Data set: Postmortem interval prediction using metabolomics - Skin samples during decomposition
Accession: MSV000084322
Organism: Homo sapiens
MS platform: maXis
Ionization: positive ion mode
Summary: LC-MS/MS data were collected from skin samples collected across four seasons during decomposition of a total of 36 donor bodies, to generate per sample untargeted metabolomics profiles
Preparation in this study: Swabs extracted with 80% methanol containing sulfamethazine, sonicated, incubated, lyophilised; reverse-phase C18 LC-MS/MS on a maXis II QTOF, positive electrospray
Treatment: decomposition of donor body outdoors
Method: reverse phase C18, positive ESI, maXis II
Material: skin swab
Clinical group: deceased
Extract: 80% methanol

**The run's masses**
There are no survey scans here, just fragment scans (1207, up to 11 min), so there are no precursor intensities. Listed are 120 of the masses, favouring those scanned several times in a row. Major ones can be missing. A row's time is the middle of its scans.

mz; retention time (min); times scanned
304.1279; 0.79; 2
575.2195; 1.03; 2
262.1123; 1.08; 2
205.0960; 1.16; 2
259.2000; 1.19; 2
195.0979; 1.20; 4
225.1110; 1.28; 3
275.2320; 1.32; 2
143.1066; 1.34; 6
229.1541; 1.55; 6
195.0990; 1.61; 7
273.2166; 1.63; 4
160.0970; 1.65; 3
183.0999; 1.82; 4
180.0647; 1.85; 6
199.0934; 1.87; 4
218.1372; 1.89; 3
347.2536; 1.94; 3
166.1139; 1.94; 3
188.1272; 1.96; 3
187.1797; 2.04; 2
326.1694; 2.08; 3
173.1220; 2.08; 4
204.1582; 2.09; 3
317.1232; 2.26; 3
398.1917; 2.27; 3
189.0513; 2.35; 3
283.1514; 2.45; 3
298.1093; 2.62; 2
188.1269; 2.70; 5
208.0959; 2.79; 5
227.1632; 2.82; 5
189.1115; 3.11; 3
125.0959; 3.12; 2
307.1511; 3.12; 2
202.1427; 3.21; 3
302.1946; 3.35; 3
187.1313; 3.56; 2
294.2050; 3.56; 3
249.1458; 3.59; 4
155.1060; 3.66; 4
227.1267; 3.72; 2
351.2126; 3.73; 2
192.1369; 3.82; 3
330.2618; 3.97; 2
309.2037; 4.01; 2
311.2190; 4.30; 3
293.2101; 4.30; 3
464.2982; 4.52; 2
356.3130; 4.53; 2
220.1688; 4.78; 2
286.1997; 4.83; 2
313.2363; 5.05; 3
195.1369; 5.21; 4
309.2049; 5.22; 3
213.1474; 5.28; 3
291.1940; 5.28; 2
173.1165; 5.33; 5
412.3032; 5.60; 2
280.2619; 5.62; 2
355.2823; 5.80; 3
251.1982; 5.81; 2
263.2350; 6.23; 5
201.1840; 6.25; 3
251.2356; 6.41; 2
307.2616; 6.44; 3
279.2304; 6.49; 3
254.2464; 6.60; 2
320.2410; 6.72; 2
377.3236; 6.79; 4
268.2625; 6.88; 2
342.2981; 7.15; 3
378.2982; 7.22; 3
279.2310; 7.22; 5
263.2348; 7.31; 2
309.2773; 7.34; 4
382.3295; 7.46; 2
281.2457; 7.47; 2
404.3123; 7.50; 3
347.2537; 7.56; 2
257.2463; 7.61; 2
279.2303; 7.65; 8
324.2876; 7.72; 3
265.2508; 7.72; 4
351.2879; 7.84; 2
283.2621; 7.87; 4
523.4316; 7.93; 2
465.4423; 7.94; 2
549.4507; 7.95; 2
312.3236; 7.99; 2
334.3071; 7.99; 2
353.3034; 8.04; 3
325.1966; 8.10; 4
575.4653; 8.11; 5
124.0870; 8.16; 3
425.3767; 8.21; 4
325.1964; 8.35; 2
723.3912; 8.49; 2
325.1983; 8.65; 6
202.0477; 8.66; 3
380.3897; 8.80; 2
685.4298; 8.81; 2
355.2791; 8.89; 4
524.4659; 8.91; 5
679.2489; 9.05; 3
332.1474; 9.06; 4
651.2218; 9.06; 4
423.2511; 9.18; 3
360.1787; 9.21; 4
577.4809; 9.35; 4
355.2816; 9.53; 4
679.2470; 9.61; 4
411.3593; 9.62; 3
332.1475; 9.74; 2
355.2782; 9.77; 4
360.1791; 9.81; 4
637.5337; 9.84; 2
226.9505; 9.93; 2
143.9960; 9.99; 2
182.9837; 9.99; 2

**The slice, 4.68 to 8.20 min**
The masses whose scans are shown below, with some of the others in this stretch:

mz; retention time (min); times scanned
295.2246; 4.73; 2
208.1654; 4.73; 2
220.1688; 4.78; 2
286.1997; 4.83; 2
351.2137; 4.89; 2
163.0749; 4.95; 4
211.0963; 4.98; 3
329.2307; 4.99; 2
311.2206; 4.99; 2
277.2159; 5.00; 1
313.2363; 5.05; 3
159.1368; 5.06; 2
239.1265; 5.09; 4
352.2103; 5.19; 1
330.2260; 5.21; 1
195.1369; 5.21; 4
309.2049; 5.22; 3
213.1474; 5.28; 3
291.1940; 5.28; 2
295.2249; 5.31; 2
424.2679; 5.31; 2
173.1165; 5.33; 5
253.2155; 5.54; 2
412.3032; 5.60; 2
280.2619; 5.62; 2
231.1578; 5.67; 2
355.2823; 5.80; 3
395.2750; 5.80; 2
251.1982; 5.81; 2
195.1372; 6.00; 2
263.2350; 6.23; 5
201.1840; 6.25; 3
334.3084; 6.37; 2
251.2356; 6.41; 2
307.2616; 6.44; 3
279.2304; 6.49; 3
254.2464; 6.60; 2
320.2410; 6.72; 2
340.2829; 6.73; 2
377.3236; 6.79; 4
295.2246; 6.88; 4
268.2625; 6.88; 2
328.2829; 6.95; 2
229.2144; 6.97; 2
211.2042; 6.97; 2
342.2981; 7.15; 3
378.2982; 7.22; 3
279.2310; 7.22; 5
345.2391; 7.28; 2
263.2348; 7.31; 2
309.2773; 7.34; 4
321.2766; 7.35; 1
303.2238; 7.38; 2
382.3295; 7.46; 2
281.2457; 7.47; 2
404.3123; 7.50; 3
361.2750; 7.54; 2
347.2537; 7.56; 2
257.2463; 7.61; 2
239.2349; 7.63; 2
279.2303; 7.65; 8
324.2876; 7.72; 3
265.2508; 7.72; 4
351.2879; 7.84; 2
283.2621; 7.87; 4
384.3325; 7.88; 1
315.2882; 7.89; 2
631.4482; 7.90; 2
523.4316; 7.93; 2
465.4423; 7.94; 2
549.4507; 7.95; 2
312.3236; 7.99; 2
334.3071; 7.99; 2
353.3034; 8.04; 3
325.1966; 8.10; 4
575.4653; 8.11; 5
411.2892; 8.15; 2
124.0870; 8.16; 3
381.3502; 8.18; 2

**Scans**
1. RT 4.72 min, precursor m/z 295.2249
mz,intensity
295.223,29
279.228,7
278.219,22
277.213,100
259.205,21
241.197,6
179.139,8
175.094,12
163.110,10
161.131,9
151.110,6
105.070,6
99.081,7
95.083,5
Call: C18H31O3+; most likely C18H30O3 as [M+H]+. No structure assigned. Likely class: Fatty Acyls.
Fragment ions: 99.081 C6H11O+ (C12H20O2 lost); 105.070 C8H9+ (C10H22O3 lost); 151.110 C10H15O+ (C8H16O2 lost); 161.131 C12H17+ (C6H14O3 lost); 241.197 C18H25+ (3 H2O lost); 259.205 C18H27O+ (2 H2O lost); 277.213 C18H29O2+ (H2O lost); 295.223 C18H31O3+ (precursor)

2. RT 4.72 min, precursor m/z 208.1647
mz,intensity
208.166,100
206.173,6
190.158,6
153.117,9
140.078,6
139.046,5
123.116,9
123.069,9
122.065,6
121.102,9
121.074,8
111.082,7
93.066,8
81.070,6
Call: Best ion formula, uncertain: C11H23NNaO+. This ion alone may not settle the call.

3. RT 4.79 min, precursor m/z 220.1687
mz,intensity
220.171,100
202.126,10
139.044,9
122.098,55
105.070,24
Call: [M+H]+ of C14H21NO; best candidate, uncertain: Phenylethylamide 219.2, CCCCCC(=O)NCCc1ccccc1.
Ranked candidates for C14H21NO [M+H]+: Phenylethylamide 219.2, CCCCCC(=O)NCCc1ccccc1, p=0.65; 3,3-dimethyl-N-(2-phenylethyl)butanamide, CC(C)(C)CC(=O)NCCc1ccccc1, p=0.03; none of these, p=0.32
Fragment ions: 105.070 C8H9+ (C6H13NO lost); 122.098 C8H12N+ (C6H10O lost); 220.171 C14H22NO+ (precursor)

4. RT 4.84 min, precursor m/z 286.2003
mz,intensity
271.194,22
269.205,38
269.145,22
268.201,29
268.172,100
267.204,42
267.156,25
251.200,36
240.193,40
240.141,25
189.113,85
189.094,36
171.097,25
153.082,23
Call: Best ion formula, uncertain: C15H28NO4+. This scan alone may not settle the call. Some main peaks are unassigned, so the spectrum may be mixed.

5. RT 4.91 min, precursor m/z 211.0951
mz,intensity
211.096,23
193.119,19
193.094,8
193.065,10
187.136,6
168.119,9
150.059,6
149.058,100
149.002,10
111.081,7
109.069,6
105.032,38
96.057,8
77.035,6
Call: C11H15O4+; most likely C11H14O4 as [M+H]+. No structure assigned. This scan alone may not settle the call.
Ranked candidates for C11H14O4 [M+H]+: 2-(2-Hydroxyethoxy)ethyl benzoate, O=C(OCCOCCO)c1ccccc1, p=0.22; 2-(methoxymethoxy)ethyl benzoate, COCOCCOC(=O)c1ccccc1, p=0.04; none of these, p=0.74
Fragment ions: 105.032 C7H5O+ (C4H10O3 lost); 111.081 C7H11O+ (C4H4O3 lost); 149.058 C9H9O2+ (C2H6O2 lost); 211.096 C11H15O4+ (precursor)

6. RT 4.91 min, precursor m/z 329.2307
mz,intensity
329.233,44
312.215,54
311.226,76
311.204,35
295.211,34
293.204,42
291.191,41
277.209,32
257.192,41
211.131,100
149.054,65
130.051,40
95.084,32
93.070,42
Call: Best ion formula, uncertain: C18H33O5+. Some main peaks are unassigned, so the spectrum may be mixed.

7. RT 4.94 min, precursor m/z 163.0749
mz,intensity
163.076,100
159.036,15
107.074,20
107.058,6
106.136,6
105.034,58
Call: C10H11O2+; most likely C10H10O2 as [M+H]+. No structure assigned.
Fragment ions: 105.034 C7H5O+ (C3H6O lost); 163.076 C10H11O2+ (precursor)

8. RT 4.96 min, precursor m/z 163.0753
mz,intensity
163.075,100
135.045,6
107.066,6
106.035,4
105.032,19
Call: C10H11O2+; most likely C10H10O2 as [M+H]+. No structure assigned.

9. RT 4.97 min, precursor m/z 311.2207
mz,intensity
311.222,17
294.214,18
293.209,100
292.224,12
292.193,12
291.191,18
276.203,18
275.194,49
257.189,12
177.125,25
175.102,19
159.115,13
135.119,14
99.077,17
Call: C18H31O4+; most likely C18H30O4 as [M+H]+. No structure assigned.

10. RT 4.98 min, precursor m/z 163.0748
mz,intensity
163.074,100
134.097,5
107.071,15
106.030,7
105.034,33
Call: C10H11O2+; most likely C10H10O2 as [M+H]+. No structure assigned.
Fragment ions: 105.034 C7H5O+ (C3H6O lost); 163.074 C10H11O2+ (precursor)

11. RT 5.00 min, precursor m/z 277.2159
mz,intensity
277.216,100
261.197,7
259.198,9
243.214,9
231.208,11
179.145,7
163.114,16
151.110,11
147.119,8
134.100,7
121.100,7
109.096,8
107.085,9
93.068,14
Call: Best ion formula, uncertain: C18H29O2+.

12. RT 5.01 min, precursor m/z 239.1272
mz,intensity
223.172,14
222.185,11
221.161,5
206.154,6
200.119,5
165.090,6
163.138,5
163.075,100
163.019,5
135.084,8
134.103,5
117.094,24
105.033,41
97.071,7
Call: C13H19O4+; most likely C13H18O4 as [M+H]+. No structure assigned. This scan alone may not settle the call.
Fragment ions: 105.033 C7H5O+ (C6H14O3 lost); 163.075 C10H11O2+ (C3H8O2 lost); 165.090 C10H13O2+ (C3H6O2 lost)

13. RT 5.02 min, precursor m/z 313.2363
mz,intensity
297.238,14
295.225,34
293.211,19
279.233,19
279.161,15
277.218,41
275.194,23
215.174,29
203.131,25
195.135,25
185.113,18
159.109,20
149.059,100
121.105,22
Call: Best ion formula, uncertain: C18H33O4+.

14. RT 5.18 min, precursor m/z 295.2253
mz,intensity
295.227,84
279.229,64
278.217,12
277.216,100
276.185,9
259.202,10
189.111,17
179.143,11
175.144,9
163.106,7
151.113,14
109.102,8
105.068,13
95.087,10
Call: Composition C18H31O3+; not identified further. Likely class: Fatty Acyls.
Fragment ions: 95.087 C7H11+; 109.102 C8H13+ (C10H18O3 lost); 151.113 C10H15O+ (C8H16O2 lost); 179.143 C12H19O+ (C6H12O2 lost); 277.216 C18H29O2+ (H2O lost); 295.227 C18H31O3+ (precursor)

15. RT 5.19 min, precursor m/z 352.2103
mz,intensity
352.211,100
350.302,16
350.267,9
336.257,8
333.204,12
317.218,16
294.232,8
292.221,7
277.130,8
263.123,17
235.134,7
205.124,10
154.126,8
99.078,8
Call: Composition C17H31NNaO5+; not identified further. This ion alone may not settle the call.

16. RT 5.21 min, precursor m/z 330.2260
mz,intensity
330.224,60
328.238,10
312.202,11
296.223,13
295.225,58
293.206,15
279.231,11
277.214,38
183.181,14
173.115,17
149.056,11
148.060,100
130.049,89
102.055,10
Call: Tentatively glutamate dodecanoic acid, CCCCCCCCCCCC(=O)NC(CCC(=O)O)C(=O)O or a related isomer (C17H31NO5, [M+H]+). Likely class: Carboxylic acids and derivatives.
Ranked candidates for C17H31NO5 [M+H]+: glutamate dodecanoic acid, CCCCCCCCCCCC(=O)NC(CCC(=O)O)C(=O)O, p=0.34; none of these, p=0.66
Fragment ions: 102.055 C4H8NO2+; 130.049 C5H8NO3+; 148.060 C5H10NO4+ (C12H22O lost); 173.115 C9H17O3+ (C8H15NO2 lost); 330.224 C17H32NO5+ (precursor)

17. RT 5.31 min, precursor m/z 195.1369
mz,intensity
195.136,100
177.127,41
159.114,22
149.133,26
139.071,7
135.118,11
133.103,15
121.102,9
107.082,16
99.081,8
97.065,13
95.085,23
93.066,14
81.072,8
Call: Composition C12H19O2+; not identified further.
Fragment ions: 95.085 C7H11+ (C5H8O2 lost); 97.065 C6H9O+ (C6H10O lost); 99.081 C6H11O+ (C6H8O lost); 121.102 C9H13+ (C3H6O2 lost); 133.103 C10H13+ (C2H6O2 lost); 135.118 C10H15+ (C2H4O2 lost); 149.133 C11H17+ (CH2O2 lost); 177.127 C12H17O+ (H2O lost); 195.136 C12H19O2+ (precursor)

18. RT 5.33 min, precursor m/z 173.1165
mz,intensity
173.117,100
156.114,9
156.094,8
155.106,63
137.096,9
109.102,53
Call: Composition C9H17O3+; not identified further.
Fragment ions: 109.102 C8H13+ (CH2O2 + H2O lost); 137.096 C9H13O+ (2 H2O lost); 155.106 C9H15O2+ (H2O lost); 173.117 C9H17O3+ (precursor)

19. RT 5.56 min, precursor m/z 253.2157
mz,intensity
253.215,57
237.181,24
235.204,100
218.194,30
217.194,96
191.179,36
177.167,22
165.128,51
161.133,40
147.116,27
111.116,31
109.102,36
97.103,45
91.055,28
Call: Composition C16H29O2+; not identified further.
Fragment ions: 91.055 C7H7+; 109.102 C8H13+ (C8H16O2 lost); 111.116 C8H15+ (C8H14O2 lost); 165.128 C11H17O+ (C5H12O lost); 191.179 C14H23+ (C2H6O2 lost); 217.194 C16H25+ (2 H2O lost); 235.204 C16H27O+ (H2O lost); 253.215 C16H29O2+ (precursor)

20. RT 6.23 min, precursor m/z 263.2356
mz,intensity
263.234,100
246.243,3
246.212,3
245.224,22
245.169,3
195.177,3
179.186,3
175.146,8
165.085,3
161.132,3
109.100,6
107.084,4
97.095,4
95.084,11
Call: Composition C18H31O+; not identified further.
Fragment ions: 95.084 C7H11+ (C11H20O lost); 107.084 C8H11+ (C10H20O lost); 109.100 C8H13+ (C10H18O lost); 161.132 C12H17+ (C6H14O lost); 245.224 C18H29+ (H2O lost); 263.234 C18H31O+ (precursor)

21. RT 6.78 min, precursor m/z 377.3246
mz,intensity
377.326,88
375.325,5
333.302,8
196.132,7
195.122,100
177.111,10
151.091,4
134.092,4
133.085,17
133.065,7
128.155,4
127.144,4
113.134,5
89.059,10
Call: C21H45O5+; most likely C21H44O5 as [M+H]+. No structure assigned. Likely class: Organooxygen compounds.
Ranked candidates for C21H44O5 [M+H]+: 2-[2-[2-(2-tridecoxyethoxy)ethoxy]ethoxy]ethanol, CCCCCCCCCCCCCOCCOCCOCCOCCO, p=0.38; 2-[2-[2-(2-tridecan-5-yloxyethoxy)ethoxy]ethoxy]ethanol, CCCCCCCCC(CCCC)OCCOCCOCCOCCO, p=0.06; 1-[2-[2-[2-(2-pentoxyethoxy)ethoxy]ethoxy]ethoxy]octane, CCCCCCCCOCCOCCOCCOCCOCCCCC, p=0.05; 1-[2-[2-[2-(2-hexoxyethoxy)ethoxy]ethoxy]ethoxy]heptane, CCCCCCCOCCOCCOCCOCCOCCCCCC, p=0.05; 2-[2-[2-(2-tridecan-6-yloxyethoxy)ethoxy]ethoxy]ethanol, CCCCCCCC(CCCCC)OCCOCCOCCOCCO, p=0.05; none of these, p=0.41
Fragment ions: 113.134 C8H17+; 195.122 C8H19O5+ (C13H26 lost); 333.302 C19H41O4+ (C2H4O lost)

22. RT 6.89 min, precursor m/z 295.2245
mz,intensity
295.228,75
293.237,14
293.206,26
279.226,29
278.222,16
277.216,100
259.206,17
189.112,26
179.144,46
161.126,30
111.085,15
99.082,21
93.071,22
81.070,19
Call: Composition C18H31O3+; not identified further. Possibly formed in the source.
Fragment ions: 81.070 C6H9+; 93.071 C7H9+; 99.082 C6H11O+ (C12H20O2 lost); 179.144 C12H19O+ (C6H12O2 lost); 259.206 C18H27O+ (2 H2O lost); 277.216 C18H29O2+ (H2O lost); 295.228 C18H31O3+ (precursor)

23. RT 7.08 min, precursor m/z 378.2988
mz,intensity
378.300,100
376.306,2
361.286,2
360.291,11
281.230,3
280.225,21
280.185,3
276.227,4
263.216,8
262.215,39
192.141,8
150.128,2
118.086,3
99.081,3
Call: Composition C23H40NO3+; not identified further.
Fragment ions: 99.081 C6H11O+; 118.086 C5H12NO2+; 262.215 C17H28NO+ (C6H12O2 lost); 280.225 C17H30NO2+ (C6H10O lost); 360.291 C23H38NO2+ (H2O lost); 378.300 C23H40NO3+ (precursor)

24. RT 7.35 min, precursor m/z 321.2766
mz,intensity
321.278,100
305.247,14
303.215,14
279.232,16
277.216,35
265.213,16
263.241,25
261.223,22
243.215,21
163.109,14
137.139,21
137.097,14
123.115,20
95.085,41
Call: Neutral losses: C3H6 to 279.232, C4H8 to 265.213.

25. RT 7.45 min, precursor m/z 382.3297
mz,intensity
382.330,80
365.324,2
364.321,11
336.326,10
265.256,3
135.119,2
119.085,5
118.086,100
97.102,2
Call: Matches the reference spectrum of FA 18:1 amide of valine: C23H43NO3, ion [M+H]+.
Fragment ions: 97.102 C7H13+; 118.086 C5H12NO2+; 336.326 C22H42NO+ (CH2O2 lost); 364.321 C23H42NO2+ (H2O lost); 382.330 C23H44NO3+ (precursor)

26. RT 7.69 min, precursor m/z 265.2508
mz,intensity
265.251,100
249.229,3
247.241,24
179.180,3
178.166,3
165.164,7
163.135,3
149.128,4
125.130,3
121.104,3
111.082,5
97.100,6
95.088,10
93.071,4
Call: Composition C18H33O+; not identified further.
Fragment ions: 93.071 C7H9+ (C11H24O lost); 97.100 C7H13+ (C11H20O lost); 111.082 C7H11O+ (C11H22 lost); 165.164 C12H21+ (C6H12O lost); 179.180 C13H23+ (C5H10O lost); 247.241 C18H31+ (H2O lost); 265.251 C18H33O+ (precursor)

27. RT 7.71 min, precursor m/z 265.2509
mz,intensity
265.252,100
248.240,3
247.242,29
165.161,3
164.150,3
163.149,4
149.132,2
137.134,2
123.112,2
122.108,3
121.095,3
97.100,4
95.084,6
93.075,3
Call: Composition C18H33O+; not identified further.
Fragment ions: 95.084 C7H11+ (C11H22O lost); 97.100 C7H13+ (C11H20O lost); 137.134 C10H17+ (C8H16O lost); 149.132 C11H17+ (C7H16O lost); 163.149 C12H19+ (C6H14O lost); 247.242 C18H31+ (H2O lost); 265.252 C18H33O+ (precursor)

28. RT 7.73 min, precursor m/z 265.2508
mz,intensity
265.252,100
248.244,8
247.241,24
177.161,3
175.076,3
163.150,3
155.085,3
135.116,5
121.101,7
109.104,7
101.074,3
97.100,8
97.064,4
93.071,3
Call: Composition C18H33O+; not identified further.
Fragment ions: 93.071 C7H9+ (C11H24O lost); 97.064 C6H9O+ (C12H24 lost); 97.100 C7H13+ (C11H20O lost); 121.101 C9H13+ (C9H20O lost); 135.116 C10H15+ (C8H18O lost); 247.241 C18H31+ (H2O lost); 265.252 C18H33O+ (precursor)

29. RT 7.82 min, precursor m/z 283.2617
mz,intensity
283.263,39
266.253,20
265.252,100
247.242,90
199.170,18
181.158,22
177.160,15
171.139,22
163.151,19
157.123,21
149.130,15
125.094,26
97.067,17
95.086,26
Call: Composition C18H35O2+; not identified further.
Fragment ions: 95.086 C7H11+ (C11H24O2 lost); 157.123 C9H17O2+ (C9H18 lost); 171.139 C10H19O2+ (C8H16 lost); 181.158 C12H21O+ (C6H14O lost); 199.170 C12H23O2+ (C6H12 lost); 247.242 C18H31+ (2 H2O lost); 265.252 C18H33O+ (H2O lost); 283.263 C18H35O2+ (precursor)

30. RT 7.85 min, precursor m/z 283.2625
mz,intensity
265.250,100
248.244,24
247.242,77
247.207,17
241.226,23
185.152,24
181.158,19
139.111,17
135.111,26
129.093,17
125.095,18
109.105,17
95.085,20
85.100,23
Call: Composition C18H35O2+; not identified further.
Ranked candidates for C18H34O2 [M+H]+: 5-tetradecyloxolan-2-one, CCCCCCCCCCCCCCC1CCC(=O)O1, p=0.07; 13-hexyl-oxacyclotridecan-2-one, CCCCCCC1CCCCCCCCCCC(=O)O1, p=0.06; 11-octyl-oxacycloundecan-2-one, CCCCCCCCC1CCCCCCCCC(=O)O1, p=0.03; none of these, p=0.84
Fragment ions: 85.100 C6H13+ (C12H22O2 lost); 95.085 C7H11+ (C11H24O2 lost); 125.095 C8H13O+ (C10H22O lost); 129.093 C7H13O2+ (C11H22 lost); 139.111 C9H15O+ (C9H20O lost); 181.158 C12H21O+ (C6H14O lost); 185.152 C11H21O2+ (C7H14 lost); 247.242 C18H31+ (2 H2O lost); 265.250 C18H33O+ (H2O lost)

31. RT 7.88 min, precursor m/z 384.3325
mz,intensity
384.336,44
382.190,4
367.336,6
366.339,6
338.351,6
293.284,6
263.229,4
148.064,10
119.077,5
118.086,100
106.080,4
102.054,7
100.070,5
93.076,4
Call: Low-mass fragments fit 118.086 C5H12NO2+, 102.054 C4H8NO2+.

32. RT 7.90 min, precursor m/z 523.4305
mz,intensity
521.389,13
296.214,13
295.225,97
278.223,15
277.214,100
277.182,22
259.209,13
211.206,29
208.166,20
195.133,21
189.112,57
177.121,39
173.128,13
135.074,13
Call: No confident match or formula.

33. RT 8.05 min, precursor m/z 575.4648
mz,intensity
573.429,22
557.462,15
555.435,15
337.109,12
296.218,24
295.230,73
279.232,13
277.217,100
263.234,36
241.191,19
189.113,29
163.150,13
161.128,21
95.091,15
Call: Composition C36H63O5+; not identified further.
Fragment ions: 163.150 C12H19+; 189.113 C9H17O4+; 263.234 C18H31O+; 277.217 C18H29O2+; 279.232 C18H31O2+; 295.230 C18H31O3+; 557.462 C36H61O4+ (H2O lost)

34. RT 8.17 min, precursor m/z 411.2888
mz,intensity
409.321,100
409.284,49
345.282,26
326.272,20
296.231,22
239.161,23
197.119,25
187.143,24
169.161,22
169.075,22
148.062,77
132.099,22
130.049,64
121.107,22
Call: Unknown.

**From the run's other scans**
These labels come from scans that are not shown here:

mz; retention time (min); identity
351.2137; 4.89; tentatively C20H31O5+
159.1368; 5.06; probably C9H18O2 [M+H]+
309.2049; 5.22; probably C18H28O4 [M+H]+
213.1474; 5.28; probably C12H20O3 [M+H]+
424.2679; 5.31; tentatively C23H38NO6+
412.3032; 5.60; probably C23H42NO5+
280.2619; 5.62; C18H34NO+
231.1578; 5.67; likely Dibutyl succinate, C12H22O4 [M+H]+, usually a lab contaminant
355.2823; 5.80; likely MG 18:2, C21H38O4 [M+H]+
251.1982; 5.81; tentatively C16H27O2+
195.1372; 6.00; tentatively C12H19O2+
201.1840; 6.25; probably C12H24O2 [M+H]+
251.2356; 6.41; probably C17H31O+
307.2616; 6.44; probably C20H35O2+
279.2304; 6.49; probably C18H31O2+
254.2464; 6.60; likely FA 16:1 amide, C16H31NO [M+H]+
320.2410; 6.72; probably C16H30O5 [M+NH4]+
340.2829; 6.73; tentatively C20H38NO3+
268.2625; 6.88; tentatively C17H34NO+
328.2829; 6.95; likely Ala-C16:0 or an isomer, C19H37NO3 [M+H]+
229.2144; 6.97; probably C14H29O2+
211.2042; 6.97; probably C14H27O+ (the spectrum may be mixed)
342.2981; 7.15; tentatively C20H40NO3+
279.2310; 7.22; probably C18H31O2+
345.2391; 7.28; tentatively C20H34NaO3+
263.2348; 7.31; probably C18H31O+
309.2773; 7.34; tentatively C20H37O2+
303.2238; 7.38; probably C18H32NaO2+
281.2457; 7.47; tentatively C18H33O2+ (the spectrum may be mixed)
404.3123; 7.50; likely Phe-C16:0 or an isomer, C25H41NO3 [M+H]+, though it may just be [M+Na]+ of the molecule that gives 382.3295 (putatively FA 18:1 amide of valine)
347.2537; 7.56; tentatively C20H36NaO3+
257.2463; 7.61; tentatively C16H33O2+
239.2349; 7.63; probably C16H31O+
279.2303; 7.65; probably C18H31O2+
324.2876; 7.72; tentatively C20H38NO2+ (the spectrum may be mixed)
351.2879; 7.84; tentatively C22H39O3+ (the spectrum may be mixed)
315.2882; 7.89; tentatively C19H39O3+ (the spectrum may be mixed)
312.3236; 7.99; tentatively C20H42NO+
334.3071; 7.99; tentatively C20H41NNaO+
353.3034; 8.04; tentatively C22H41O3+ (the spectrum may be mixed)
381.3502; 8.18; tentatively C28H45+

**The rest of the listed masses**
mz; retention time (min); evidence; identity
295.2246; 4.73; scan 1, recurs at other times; probably C18H30O3 [M+H]+ (perhaps background, or a peak's tail)
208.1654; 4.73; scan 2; tentatively C11H23NNaO+
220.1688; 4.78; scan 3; tentatively Phenylethylamide 219.2, C14H21NO [M+H]+
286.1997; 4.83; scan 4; tentatively C15H28NO4+ (the spectrum may be mixed)
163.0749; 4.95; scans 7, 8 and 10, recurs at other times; probably C10H10O2 [M+H]+ (perhaps background, or a peak's tail)
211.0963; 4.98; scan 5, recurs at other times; probably C11H14O4 [M+H]+ (perhaps background, or a peak's tail)
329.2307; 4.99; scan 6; tentatively C18H33O5+ (the spectrum may be mixed)
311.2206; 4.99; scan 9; probably C18H30O4 [M+H]+
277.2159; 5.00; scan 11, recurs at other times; tentatively C18H29O2+ (perhaps background, or a peak's tail)
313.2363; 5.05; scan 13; tentatively C18H33O4+
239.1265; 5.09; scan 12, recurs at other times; probably C13H18O4 [M+H]+ (perhaps background, or a peak's tail)
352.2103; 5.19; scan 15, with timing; probably [M+Na]+ of the molecule that gives 330.2260 (tentatively glutamate dodecanoic acid or an isomer)
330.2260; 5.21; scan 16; tentatively glutamate dodecanoic acid or an isomer, C17H31NO5 [M+H]+
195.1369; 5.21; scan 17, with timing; probably [M+H-H2O]+ of the molecule that gives 213.1474 (C12H20O3)
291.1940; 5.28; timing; probably [M+H-H2O]+ of the molecule that gives 309.2049 (C18H28O4)
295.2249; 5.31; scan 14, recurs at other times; C18H31O3+ (perhaps background, or a peak's tail)
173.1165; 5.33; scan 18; C9H17O3+
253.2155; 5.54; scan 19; C16H29O2+
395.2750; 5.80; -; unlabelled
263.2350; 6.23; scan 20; C18H31O+
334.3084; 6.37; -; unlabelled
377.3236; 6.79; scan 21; probably C21H44O5 [M+H]+
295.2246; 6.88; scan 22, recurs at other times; C18H31O3+ (perhaps background, or a peak's tail)
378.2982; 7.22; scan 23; C23H40NO3+
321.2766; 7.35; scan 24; unlabelled
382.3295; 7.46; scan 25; putatively FA 18:1 amide of valine, C23H43NO3 [M+H]+
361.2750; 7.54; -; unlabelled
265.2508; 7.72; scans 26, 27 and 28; C18H33O+
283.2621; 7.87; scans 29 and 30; C18H35O2+
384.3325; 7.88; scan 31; unlabelled
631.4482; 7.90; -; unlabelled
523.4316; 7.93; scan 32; unlabelled
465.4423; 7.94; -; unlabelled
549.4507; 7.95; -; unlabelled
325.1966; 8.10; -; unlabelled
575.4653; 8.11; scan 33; C36H63O5+
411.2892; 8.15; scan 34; unlabelled
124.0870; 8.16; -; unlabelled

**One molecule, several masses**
- At 5.21 min, 2 masses probably come from one molecule, tentatively glutamate dodecanoic acid or an isomer (C17H31NO5): 330.2260 [M+H]+ and 352.2103 [M+Na]+.
- At 5.22 min, 2 masses probably come from one molecule, C18H28O4: 309.2049 [M+H]+ and 291.1940 [M+H-H2O]+.
- At 5.28 min, 2 masses probably come from one molecule, C12H20O3: 213.1474 [M+H]+ and 195.1369 [M+H-H2O]+.